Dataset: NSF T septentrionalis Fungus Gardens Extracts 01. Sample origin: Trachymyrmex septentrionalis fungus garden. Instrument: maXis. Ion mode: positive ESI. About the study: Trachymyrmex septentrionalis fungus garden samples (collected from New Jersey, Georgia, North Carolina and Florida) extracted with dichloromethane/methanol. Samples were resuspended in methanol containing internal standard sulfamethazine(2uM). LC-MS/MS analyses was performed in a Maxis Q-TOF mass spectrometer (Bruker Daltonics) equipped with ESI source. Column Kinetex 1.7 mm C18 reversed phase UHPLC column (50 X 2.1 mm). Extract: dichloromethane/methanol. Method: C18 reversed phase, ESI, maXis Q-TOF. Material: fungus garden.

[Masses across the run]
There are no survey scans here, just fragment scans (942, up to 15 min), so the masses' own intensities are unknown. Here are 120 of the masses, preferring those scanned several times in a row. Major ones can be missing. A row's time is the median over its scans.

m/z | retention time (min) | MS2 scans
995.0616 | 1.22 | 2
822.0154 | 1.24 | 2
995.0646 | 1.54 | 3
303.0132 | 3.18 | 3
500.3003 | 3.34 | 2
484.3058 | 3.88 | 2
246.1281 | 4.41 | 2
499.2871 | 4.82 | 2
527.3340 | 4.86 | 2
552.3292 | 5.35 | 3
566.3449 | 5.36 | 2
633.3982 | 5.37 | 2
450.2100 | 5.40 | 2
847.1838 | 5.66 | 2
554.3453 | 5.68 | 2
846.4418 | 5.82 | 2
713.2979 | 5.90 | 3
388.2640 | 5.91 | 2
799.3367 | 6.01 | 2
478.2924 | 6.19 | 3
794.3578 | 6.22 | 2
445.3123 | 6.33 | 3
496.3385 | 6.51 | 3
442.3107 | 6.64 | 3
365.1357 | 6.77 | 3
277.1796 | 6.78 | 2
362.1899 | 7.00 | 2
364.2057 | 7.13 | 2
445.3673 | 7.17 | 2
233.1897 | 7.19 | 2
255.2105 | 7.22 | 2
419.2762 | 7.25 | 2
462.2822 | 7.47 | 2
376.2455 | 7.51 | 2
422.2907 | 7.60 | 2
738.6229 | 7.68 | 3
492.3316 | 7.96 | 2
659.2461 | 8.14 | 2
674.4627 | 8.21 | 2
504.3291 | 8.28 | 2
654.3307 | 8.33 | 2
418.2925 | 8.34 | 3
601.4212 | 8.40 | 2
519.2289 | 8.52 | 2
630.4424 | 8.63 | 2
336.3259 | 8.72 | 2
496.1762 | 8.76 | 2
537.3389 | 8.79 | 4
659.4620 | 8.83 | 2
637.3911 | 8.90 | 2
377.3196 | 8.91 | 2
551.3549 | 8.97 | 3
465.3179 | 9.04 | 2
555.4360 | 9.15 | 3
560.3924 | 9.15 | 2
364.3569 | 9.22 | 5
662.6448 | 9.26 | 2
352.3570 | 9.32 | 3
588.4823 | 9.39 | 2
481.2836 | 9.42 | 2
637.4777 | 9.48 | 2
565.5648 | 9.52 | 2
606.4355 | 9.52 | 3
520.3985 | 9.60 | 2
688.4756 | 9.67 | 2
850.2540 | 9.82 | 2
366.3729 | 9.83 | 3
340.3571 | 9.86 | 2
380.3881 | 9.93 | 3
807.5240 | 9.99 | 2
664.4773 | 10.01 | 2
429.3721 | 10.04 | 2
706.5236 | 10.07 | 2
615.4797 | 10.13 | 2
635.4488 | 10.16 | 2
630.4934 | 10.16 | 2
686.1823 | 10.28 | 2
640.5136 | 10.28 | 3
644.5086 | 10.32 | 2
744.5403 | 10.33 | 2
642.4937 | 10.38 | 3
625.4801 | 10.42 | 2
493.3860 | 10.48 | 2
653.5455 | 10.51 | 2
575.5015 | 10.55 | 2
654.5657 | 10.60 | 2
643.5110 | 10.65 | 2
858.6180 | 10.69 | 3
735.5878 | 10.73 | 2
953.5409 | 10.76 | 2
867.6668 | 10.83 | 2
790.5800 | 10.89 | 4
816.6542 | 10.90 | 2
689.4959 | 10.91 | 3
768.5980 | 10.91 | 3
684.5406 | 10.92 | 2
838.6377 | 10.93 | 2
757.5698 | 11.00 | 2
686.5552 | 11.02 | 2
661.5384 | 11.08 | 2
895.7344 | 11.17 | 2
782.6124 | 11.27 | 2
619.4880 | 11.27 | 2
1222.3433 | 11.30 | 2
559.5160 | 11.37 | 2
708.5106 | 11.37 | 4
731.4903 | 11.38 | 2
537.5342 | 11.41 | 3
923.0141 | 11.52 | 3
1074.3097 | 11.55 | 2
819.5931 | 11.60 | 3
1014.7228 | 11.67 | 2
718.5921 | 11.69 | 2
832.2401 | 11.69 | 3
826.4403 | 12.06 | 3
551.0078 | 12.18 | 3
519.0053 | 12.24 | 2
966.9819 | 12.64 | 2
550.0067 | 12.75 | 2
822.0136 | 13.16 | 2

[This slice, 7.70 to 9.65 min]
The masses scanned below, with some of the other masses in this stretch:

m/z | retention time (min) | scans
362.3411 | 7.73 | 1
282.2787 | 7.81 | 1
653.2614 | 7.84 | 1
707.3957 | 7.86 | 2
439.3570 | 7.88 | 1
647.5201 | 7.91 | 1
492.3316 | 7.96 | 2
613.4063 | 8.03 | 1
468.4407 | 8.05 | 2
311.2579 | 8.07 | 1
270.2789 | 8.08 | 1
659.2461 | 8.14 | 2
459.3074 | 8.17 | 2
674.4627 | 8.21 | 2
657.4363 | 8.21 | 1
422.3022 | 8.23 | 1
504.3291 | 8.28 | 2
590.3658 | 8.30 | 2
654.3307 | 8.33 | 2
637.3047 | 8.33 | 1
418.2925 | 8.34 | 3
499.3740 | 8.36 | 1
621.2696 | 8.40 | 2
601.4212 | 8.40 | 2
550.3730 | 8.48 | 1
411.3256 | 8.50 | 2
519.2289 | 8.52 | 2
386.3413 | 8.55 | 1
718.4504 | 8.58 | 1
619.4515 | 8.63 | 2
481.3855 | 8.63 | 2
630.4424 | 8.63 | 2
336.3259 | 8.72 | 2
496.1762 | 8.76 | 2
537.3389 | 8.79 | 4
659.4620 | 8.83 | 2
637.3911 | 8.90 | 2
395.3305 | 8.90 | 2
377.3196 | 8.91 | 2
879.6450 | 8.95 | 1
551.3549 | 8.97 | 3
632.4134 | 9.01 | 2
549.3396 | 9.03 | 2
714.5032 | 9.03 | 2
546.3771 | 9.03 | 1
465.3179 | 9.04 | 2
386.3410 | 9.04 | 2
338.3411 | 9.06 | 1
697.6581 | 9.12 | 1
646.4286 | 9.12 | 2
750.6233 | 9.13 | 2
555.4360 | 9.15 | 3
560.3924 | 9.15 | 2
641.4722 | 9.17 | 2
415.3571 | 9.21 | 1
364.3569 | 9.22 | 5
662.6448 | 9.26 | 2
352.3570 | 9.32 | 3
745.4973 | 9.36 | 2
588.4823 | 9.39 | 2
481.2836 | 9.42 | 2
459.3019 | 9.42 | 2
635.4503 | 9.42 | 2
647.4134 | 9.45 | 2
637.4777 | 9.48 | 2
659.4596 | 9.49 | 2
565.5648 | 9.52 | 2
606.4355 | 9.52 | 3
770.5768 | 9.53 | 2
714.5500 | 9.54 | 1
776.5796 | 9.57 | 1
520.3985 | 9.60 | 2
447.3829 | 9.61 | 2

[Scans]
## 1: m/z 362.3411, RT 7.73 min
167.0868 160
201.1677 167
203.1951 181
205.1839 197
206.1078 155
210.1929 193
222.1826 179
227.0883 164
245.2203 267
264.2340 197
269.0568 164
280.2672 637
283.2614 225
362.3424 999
Tentative composition C24H44NO+. Some main peaks are unassigned, so the spectrum may be mixed.

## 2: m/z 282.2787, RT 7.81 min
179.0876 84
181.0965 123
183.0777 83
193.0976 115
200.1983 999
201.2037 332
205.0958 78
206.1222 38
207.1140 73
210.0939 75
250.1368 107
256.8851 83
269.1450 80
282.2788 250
Tentative composition C18H36NO+. Some main peaks are unassigned, so the spectrum may be mixed.

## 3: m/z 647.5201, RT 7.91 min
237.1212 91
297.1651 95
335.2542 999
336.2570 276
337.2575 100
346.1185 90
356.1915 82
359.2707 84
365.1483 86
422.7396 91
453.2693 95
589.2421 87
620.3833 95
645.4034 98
Ranked ion formulas (unconfirmed): C35H71N2O8+, score 0.23.

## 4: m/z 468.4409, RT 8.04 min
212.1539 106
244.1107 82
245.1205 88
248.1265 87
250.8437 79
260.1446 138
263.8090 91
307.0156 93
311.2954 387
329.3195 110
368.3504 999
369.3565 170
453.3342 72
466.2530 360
The ion is C29H58NO3+. Estimated probability 0.91.
Peak formulas, by exact mass: m/z 311.2954 C20H39O2+ (loss of C9H19NO); m/z 368.3504 C23H46NO2+ (loss of C6H12O)

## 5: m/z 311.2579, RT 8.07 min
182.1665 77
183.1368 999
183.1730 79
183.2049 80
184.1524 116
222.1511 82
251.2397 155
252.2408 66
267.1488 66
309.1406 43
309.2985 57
Tentative composition C19H35O3+. This scan alone may not settle the call. Estimated probability 0.90.
Peak formulas, by exact mass: m/z 183.1368 C11H19O2+ (loss of C8H16O)
Possible structures for C19H34O3 [M+H]+ (probability): 5-heptyl-4-oct-1-en-3-yloxyoxolan-2-one, C=CC(CCCCC)OC1CC(=O)OC1CCCCCCC 0.22; 16-oxoheptadec-9-en-5-yl acetate, CCCCC(CCCC=CCCCCCC(C)=O)OC(C)=O 0.06; not listed 0.72

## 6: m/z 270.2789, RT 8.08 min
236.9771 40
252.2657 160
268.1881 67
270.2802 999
Tentative composition C17H36NO+.

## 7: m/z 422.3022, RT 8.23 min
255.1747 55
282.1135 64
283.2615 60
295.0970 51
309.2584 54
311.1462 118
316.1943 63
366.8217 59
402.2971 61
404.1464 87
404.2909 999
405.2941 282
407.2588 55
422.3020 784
Mass differences fit H2O to 404.2909. Ranked ion formulas (unconfirmed): C23H40N3O4+, score 0.11.

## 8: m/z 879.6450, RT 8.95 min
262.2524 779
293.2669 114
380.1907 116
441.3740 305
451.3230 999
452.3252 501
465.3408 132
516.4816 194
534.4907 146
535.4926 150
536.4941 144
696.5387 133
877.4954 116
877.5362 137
Tentative composition C56H88NaO6+. Another ion of the same compound would help confirm this.

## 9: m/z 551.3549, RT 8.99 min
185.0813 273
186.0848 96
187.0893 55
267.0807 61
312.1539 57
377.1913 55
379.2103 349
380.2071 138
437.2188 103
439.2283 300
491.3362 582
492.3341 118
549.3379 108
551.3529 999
Likely formula C29H52O8 ([M+Na]+, ion C29H52NaO8+). Estimated probability 0.94.
Peak formulas, by exact mass: m/z 185.0813 C9H13O4+; m/z 377.1913 C19H30NaO6+ (loss of C10H22O2); m/z 379.2103 C19H32NaO6+ (loss of C10H20O2); m/z 439.2283 C21H36NaO8+ (loss of C8H16); m/z 551.3529 C29H52NaO8+ (precursor)

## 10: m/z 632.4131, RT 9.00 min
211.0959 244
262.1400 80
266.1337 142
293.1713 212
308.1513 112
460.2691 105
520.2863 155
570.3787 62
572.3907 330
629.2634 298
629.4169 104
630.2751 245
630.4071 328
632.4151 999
Tentative composition C36H58NO8+. This scan alone may not settle the call.

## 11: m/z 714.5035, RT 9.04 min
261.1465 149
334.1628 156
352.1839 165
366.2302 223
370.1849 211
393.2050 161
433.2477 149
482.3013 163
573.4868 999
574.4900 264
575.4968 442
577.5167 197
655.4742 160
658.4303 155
Fragments are those of a phosphatidylethanolamine. Mass fits PE 34:3, C39H72NO8P, as [M+H]+.
Peak formulas, by exact mass: m/z 334.1628 C11H29NO8P+; m/z 366.2302 C21H35O3P+•; m/z 393.2050 C18H34O7P+; m/z 482.3013 C26H45NO5P+; m/z 573.4868 C37H65O4+ (loss of C2H8NO4P); m/z 577.5167 C37H69O4+ (loss of C2H4NO4P)

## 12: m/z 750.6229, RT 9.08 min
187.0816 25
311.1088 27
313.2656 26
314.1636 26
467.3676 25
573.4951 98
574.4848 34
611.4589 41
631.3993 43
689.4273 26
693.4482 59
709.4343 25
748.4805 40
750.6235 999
Tentative composition C45H84NO7+. This scan alone may not settle the call.

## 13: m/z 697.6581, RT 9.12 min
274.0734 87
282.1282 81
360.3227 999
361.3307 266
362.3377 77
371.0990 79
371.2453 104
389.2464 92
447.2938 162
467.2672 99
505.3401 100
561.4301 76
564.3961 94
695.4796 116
The ion is C44H86N2NaO2+. This scan alone may not settle the call. Estimated probability 0.96.
Peak formulas, by exact mass: m/z 360.3227 C22H43NNaO+; m/z 362.3377 C22H45NNaO+

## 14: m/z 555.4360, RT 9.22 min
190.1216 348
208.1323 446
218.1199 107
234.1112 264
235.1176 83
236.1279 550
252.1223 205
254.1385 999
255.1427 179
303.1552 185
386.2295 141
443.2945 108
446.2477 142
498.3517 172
Tentative composition C31H59N2O6+. Another ion of the same compound would help confirm this. Estimated probability 0.72.
Peak formulas, by exact mass: m/z 190.1216 C12H16NO+; m/z 208.1323 C12H18NO2+; m/z 234.1112 C13H16NO3+; m/z 235.1176 C10H19O6+; m/z 236.1279 C13H18NO3+; m/z 252.1223 C13H18NO4+; m/z 254.1385 C13H20NO4+; m/z 303.1552 C13H23N2O6+

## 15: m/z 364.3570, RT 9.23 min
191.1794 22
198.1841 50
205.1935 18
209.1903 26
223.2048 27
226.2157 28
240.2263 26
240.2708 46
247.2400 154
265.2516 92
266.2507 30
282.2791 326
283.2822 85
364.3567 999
Likely formula C24H45NO ([M+H]+, ion C24H46NO+). This scan alone may not settle the call. Estimated probability 0.73.
Peak formulas, by exact mass: m/z 191.1794 C14H23+ (loss of C10H23NO); m/z 209.1903 C14H25O+ (loss of C10H21N); m/z 223.2048 C15H27O+ (loss of C9H19N); m/z 226.2157 C14H28NO+ (loss of C10H18); m/z 265.2516 C18H33O+ (loss of C6H13N); m/z 282.2791 C18H36NO+ (loss of C6H10); m/z 364.3567 C24H46NO+ (precursor)

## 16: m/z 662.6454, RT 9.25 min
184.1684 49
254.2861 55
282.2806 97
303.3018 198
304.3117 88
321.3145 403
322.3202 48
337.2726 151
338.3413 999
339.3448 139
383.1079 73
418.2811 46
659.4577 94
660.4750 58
Tentative composition C43H84NO3+. This scan alone may not settle the call. Estimated probability 0.77.
Peak formulas, by exact mass: m/z 321.3145 C22H41O+; m/z 337.2726 C21H37O3+; m/z 338.3413 C22H44NO+

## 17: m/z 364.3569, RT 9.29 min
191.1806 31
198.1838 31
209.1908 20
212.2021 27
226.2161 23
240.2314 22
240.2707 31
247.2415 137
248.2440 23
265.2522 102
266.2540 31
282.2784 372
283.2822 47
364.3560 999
Tentatively the lipid FA 18:1 amide of cyclohexylamine (C24H45NO, [M+H]+). Estimated probability 0.50.
Peak formulas, by exact mass: m/z 209.1908 C14H25O+ (loss of C10H21N); m/z 226.2161 C14H28NO+ (loss of C10H18); m/z 240.2314 C15H30NO+ (loss of C9H16); m/z 247.2415 C18H31+ (loss of C6H15NO); m/z 265.2522 C18H33O+ (loss of C6H13N); m/z 282.2784 C18H36NO+ (loss of C6H10); m/z 364.3560 C24H46NO+ (precursor)

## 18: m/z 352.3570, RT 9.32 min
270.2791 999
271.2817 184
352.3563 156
Likely formula C23H45NO ([M+H]+, ion C23H46NO+). Estimated probability 0.91.
Peak formulas, by exact mass: m/z 270.2791 C17H36NO+ (loss of C6H10); m/z 352.3563 C23H46NO+ (precursor)
Possible structures for C23H45NO [M+H]+ (probability): N-cyclohexylheptadecanamide, CCCCCCCCCCCCCCCCC(=O)NC1CCCCC1 0.25; CCCCCCCCCCCCCCCC(=O)N(C)C1CCCCC1 (in silico) 0.04; not listed 0.71

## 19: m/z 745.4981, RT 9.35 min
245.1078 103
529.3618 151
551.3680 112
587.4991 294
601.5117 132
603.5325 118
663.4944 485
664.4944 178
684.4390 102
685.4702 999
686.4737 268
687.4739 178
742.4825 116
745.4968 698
The ion is C38H75NaO10P+. This scan alone may not settle the call.

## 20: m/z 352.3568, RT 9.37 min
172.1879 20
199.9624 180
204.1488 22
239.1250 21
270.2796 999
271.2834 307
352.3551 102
Tentative composition C23H46NO+. This scan alone may not settle the call. Estimated probability 0.70.
Peak formulas, by exact mass: m/z 270.2796 C17H36NO+ (loss of C6H10); m/z 352.3551 C23H46NO+ (precursor)

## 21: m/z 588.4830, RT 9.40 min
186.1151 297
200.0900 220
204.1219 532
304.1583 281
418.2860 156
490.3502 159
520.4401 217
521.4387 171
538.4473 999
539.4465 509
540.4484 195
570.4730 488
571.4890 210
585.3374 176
Tentative composition C33H66NO7+.

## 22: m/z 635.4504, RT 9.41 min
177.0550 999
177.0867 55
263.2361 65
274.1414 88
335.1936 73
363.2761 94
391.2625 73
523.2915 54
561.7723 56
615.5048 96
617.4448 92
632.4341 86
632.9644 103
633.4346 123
Tentative composition C37H63O8+. Estimated probability 0.81.
Peak formulas, by exact mass: m/z 177.0550 C10H9O3+; m/z 263.2361 C18H31O+
Possible structures for C37H62O8 [M+H]+ (probability): COc1cc(C=CC(=O)OCCCCCCCCCCCCCCCCCCCCCCCC(=O)OCC(O)CO)ccc1O 0.37; not listed 0.63

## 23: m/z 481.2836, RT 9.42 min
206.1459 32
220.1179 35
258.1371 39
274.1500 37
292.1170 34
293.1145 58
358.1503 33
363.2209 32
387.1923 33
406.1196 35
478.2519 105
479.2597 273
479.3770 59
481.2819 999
The ion is C28H43NaO3P+. Another ion of the same compound would help confirm this.

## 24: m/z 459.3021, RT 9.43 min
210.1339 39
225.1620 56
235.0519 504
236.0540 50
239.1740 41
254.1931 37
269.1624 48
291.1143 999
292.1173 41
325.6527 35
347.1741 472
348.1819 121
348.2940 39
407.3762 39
Likely formula C28H43O3P ([M+H]+, ion C28H44O3P+). Estimated probability 0.85. Likely class: Benzene and substituted derivatives. This scan alone may not settle the call.
Peak formulas, by exact mass: m/z 225.1620 C10H26O3P+; m/z 235.0519 C12H12O3P+; m/z 291.1143 C16H20O3P+ (loss of C12H24)
Possible structures for C28H43O3P [M+H]+ (probability): bis(2,4-ditert-butylphenyl) hydrogen phosphite, CC(C)(C)c1ccc(OP(O)Oc2ccc(C(C)(C)C)cc2C(C)(C)C)c(C(C)(C)C)c1 0.44; bis(3,5-ditert-butylphenyl) hydrogen phosphite, CC(C)(C)c1cc(OP(O)Oc2cc(C(C)(C)C)cc(C(C)(C)C)c2)cc(C(C)(C)C)c1 0.03; bis(3,4-ditert-butylphenyl) hydrogen phosphite, CC(C)(C)c1ccc(OP(O)Oc2ccc(C(C)(C)C)c(C(C)(C)C)c2)cc1C(C)(C)C 0.03; not listed 0.50

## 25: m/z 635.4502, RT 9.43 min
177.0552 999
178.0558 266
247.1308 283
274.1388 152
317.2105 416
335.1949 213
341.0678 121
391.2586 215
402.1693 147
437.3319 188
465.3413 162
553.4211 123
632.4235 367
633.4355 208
Tentative composition C37H63O8+. This scan alone may not settle the call.

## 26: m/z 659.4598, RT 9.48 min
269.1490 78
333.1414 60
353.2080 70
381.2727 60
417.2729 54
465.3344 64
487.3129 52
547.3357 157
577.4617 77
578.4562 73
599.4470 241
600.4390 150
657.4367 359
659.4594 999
Tentative composition C36H64N2NaO7+. This scan alone may not settle the call.

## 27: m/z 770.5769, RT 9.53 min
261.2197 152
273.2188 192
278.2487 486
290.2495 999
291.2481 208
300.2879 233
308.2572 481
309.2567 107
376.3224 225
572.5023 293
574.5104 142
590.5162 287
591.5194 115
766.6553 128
The ion is C43H80NO10+. Estimated probability 0.98. Likely class: Sphingolipids.
Peak formulas, by exact mass: m/z 278.2487 C18H32NO+; m/z 308.2572 C19H34NO2+; m/z 309.2567 C23H33+; m/z 376.3224 C24H42NO2+; m/z 572.5023 C37H66NO3+ (loss of C6H14O7); m/z 574.5104 C41H66O+•; m/z 590.5162 C37H68NO4+ (loss of C6H12O6)

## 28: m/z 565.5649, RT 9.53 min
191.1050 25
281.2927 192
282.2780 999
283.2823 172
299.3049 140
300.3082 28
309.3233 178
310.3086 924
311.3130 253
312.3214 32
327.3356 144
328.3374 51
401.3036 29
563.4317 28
Likely N-[2-(hexadecanoylamino)ethyl]octadecanamide, CCCCCCCCCCCCCCCCCC(=O)NCCNC(=O)CCCCCCCCCCCCCCC or a close isomer (C36H72N2O2, [M+H]+). Estimated probability 0.74. Likely class: Fatty Acyls. This scan alone may not settle the call.
Peak formulas, by exact mass: m/z 282.2780 C18H36NO+; m/z 299.3049 C18H39N2O+; m/z 310.3086 C20H40NO+; m/z 327.3356 C20H43N2O+

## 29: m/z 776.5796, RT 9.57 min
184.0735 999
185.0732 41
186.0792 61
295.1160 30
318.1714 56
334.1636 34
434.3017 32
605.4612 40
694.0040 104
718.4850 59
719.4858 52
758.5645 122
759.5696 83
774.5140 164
Likely formula C42H82NO9P ([M+H]+, ion C42H83NO9P+). Estimated probability 0.78. Likely class: Glycerophospholipids.
Peak formulas, by exact mass: m/z 184.0735 C5H15NO4P+

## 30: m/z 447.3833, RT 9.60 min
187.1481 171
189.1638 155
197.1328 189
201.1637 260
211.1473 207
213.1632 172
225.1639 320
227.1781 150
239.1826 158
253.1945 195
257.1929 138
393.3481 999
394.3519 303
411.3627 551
Likely formula C29H50O3 ([M+H]+, ion C29H51O3+).

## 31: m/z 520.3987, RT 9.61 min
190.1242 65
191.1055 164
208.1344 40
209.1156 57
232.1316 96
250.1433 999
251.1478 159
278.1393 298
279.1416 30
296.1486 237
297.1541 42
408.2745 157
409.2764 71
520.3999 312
Tentative composition C31H54NO5+. This scan alone may not settle the call. Estimated probability 0.77.
Peak formulas, by exact mass: m/z 250.1433 C14H20NO3+; m/z 278.1393 C15H20NO4+; m/z 296.1486 C15H22NO5+; m/z 408.2745 C23H38NO5+ (loss of C8H16); m/z 520.3999 C31H54NO5+ (precursor)

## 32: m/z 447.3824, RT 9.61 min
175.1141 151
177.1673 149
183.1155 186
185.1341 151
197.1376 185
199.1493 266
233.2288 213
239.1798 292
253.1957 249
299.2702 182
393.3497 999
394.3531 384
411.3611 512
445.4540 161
Likely formula C29H50O3 ([M+H]+, ion C29H51O3+).

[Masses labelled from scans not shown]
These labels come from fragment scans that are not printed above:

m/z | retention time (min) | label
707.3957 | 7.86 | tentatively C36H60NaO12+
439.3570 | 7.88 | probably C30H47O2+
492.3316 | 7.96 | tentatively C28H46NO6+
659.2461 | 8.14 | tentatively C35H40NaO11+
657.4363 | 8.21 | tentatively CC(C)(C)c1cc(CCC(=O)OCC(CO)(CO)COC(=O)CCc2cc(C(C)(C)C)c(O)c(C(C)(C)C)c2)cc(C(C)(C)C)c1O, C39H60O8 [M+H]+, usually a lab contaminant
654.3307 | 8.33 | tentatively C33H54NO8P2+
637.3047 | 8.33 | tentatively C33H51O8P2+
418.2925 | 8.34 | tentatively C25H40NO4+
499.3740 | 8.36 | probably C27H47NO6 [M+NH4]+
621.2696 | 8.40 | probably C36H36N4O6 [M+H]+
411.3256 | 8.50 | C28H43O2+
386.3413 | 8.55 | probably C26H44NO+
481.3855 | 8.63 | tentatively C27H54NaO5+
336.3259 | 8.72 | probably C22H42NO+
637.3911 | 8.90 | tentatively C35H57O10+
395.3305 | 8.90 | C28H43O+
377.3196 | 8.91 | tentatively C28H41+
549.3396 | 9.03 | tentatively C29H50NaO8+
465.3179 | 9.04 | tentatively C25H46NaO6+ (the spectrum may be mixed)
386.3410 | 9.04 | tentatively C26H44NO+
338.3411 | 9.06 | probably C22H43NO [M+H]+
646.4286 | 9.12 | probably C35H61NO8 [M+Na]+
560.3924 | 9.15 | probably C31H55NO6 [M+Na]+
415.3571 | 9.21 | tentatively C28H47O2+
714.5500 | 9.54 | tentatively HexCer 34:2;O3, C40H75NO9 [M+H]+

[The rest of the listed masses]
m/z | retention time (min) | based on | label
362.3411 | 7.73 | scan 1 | tentatively C24H44NO+ (the spectrum may be mixed)
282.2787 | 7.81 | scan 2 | tentatively C18H36NO+ (the spectrum may be mixed)
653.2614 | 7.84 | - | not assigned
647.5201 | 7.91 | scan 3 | not assigned
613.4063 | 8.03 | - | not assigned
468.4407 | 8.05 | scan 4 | C29H58NO3+
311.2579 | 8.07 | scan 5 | tentatively C19H35O3+
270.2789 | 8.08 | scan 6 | tentatively C17H36NO+
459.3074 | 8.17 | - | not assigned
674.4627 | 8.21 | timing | probably [M+NH4]+ of the molecule that gives 657.4363 (C39H60O8), usually a lab contaminant
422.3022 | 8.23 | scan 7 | not assigned
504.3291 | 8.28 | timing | probably [M+Na]+ of the molecule that gives 499.3740 (C27H47NO6)
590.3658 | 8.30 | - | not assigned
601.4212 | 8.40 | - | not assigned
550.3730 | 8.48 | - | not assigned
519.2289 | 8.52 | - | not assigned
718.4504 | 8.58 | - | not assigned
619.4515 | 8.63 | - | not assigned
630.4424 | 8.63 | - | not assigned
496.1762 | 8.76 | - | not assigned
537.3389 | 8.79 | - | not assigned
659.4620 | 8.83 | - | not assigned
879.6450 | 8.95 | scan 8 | tentatively C56H88NaO6+
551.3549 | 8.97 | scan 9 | probably C29H52O8 [M+Na]+
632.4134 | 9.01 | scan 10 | tentatively C36H58NO8+
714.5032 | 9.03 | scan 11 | PE 34:3, C39H72NO8P [M+H]+
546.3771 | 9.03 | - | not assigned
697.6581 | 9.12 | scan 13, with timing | probably [2M+Na]+ of the molecule that gives 338.3411 (C22H43NO)
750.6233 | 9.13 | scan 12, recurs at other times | tentatively C45H84NO7+ (perhaps background, or a peak's tail)
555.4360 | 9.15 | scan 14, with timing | probably [M+NH4]+ of the molecule that gives 560.3924 (C31H55NO6)
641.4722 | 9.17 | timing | probably [M+NH4]+ of the molecule that gives 646.4286 (C35H61NO8)
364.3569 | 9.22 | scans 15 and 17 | tentatively FA 18:1 amide of cyclohexylamine, C24H45NO [M+H]+, usually a lab contaminant
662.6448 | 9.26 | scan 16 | tentatively C43H84NO3+
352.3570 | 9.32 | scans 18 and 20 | probably C23H45NO [M+H]+
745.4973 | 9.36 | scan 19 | probably C38H75NaO10P+
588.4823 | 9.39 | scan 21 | tentatively C33H66NO7+
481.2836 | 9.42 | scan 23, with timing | probably [M+Na]+ of the molecule that gives 459.3019 (C28H43O3P)
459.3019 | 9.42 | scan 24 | probably C28H43O3P [M+H]+
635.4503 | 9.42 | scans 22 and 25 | tentatively C37H63O8+
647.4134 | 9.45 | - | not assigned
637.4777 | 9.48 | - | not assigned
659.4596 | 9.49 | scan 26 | tentatively C36H64N2NaO7+
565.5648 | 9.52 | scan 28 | likely N-[2-(hexadecanoylamino)ethyl]octadecanamide or an isomer, C36H72N2O2 [M+H]+, usually a lab contaminant
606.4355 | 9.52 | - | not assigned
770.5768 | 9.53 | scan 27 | C43H80NO10+
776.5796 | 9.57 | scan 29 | probably C42H82NO9P [M+H]+
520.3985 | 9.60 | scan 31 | tentatively C31H54NO5+
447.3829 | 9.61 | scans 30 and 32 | probably C29H50O3 [M+H]+

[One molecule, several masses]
- At 8.21 min, 2 masses probably come from one molecule, tentatively CC(C)(C)c1cc(CCC(=O)OCC(CO)(CO)COC(=O)CCc2cc(C(C)(C)C)c(O)c(C(C)(C)C)c2)cc(C(C)(C)C)c1O (C39H60O8), usually a lab contaminant: 657.4363 [M+H]+ and 674.4627 [M+NH4]+.
- At 8.36 min, 2 masses probably come from one molecule, C27H47NO6: 499.3740 [M+NH4]+ and 504.3291 [M+Na]+.
- At 9.06 min, 2 masses probably come from one molecule, C22H43NO: 338.3411 [M+H]+ and 697.6581 [2M+Na]+.
- At 9.12 min, 2 masses probably come from one molecule, C35H61NO8: 646.4286 [M+Na]+ and 641.4722 [M+NH4]+.
- At 9.15 min, 2 masses probably come from one molecule, C31H55NO6: 560.3924 [M+Na]+ and 555.4360 [M+NH4]+.
- At 9.42 min, 2 masses probably come from one molecule, C28H43O3P: 459.3019 [M+H]+ and 481.2836 [M+Na]+.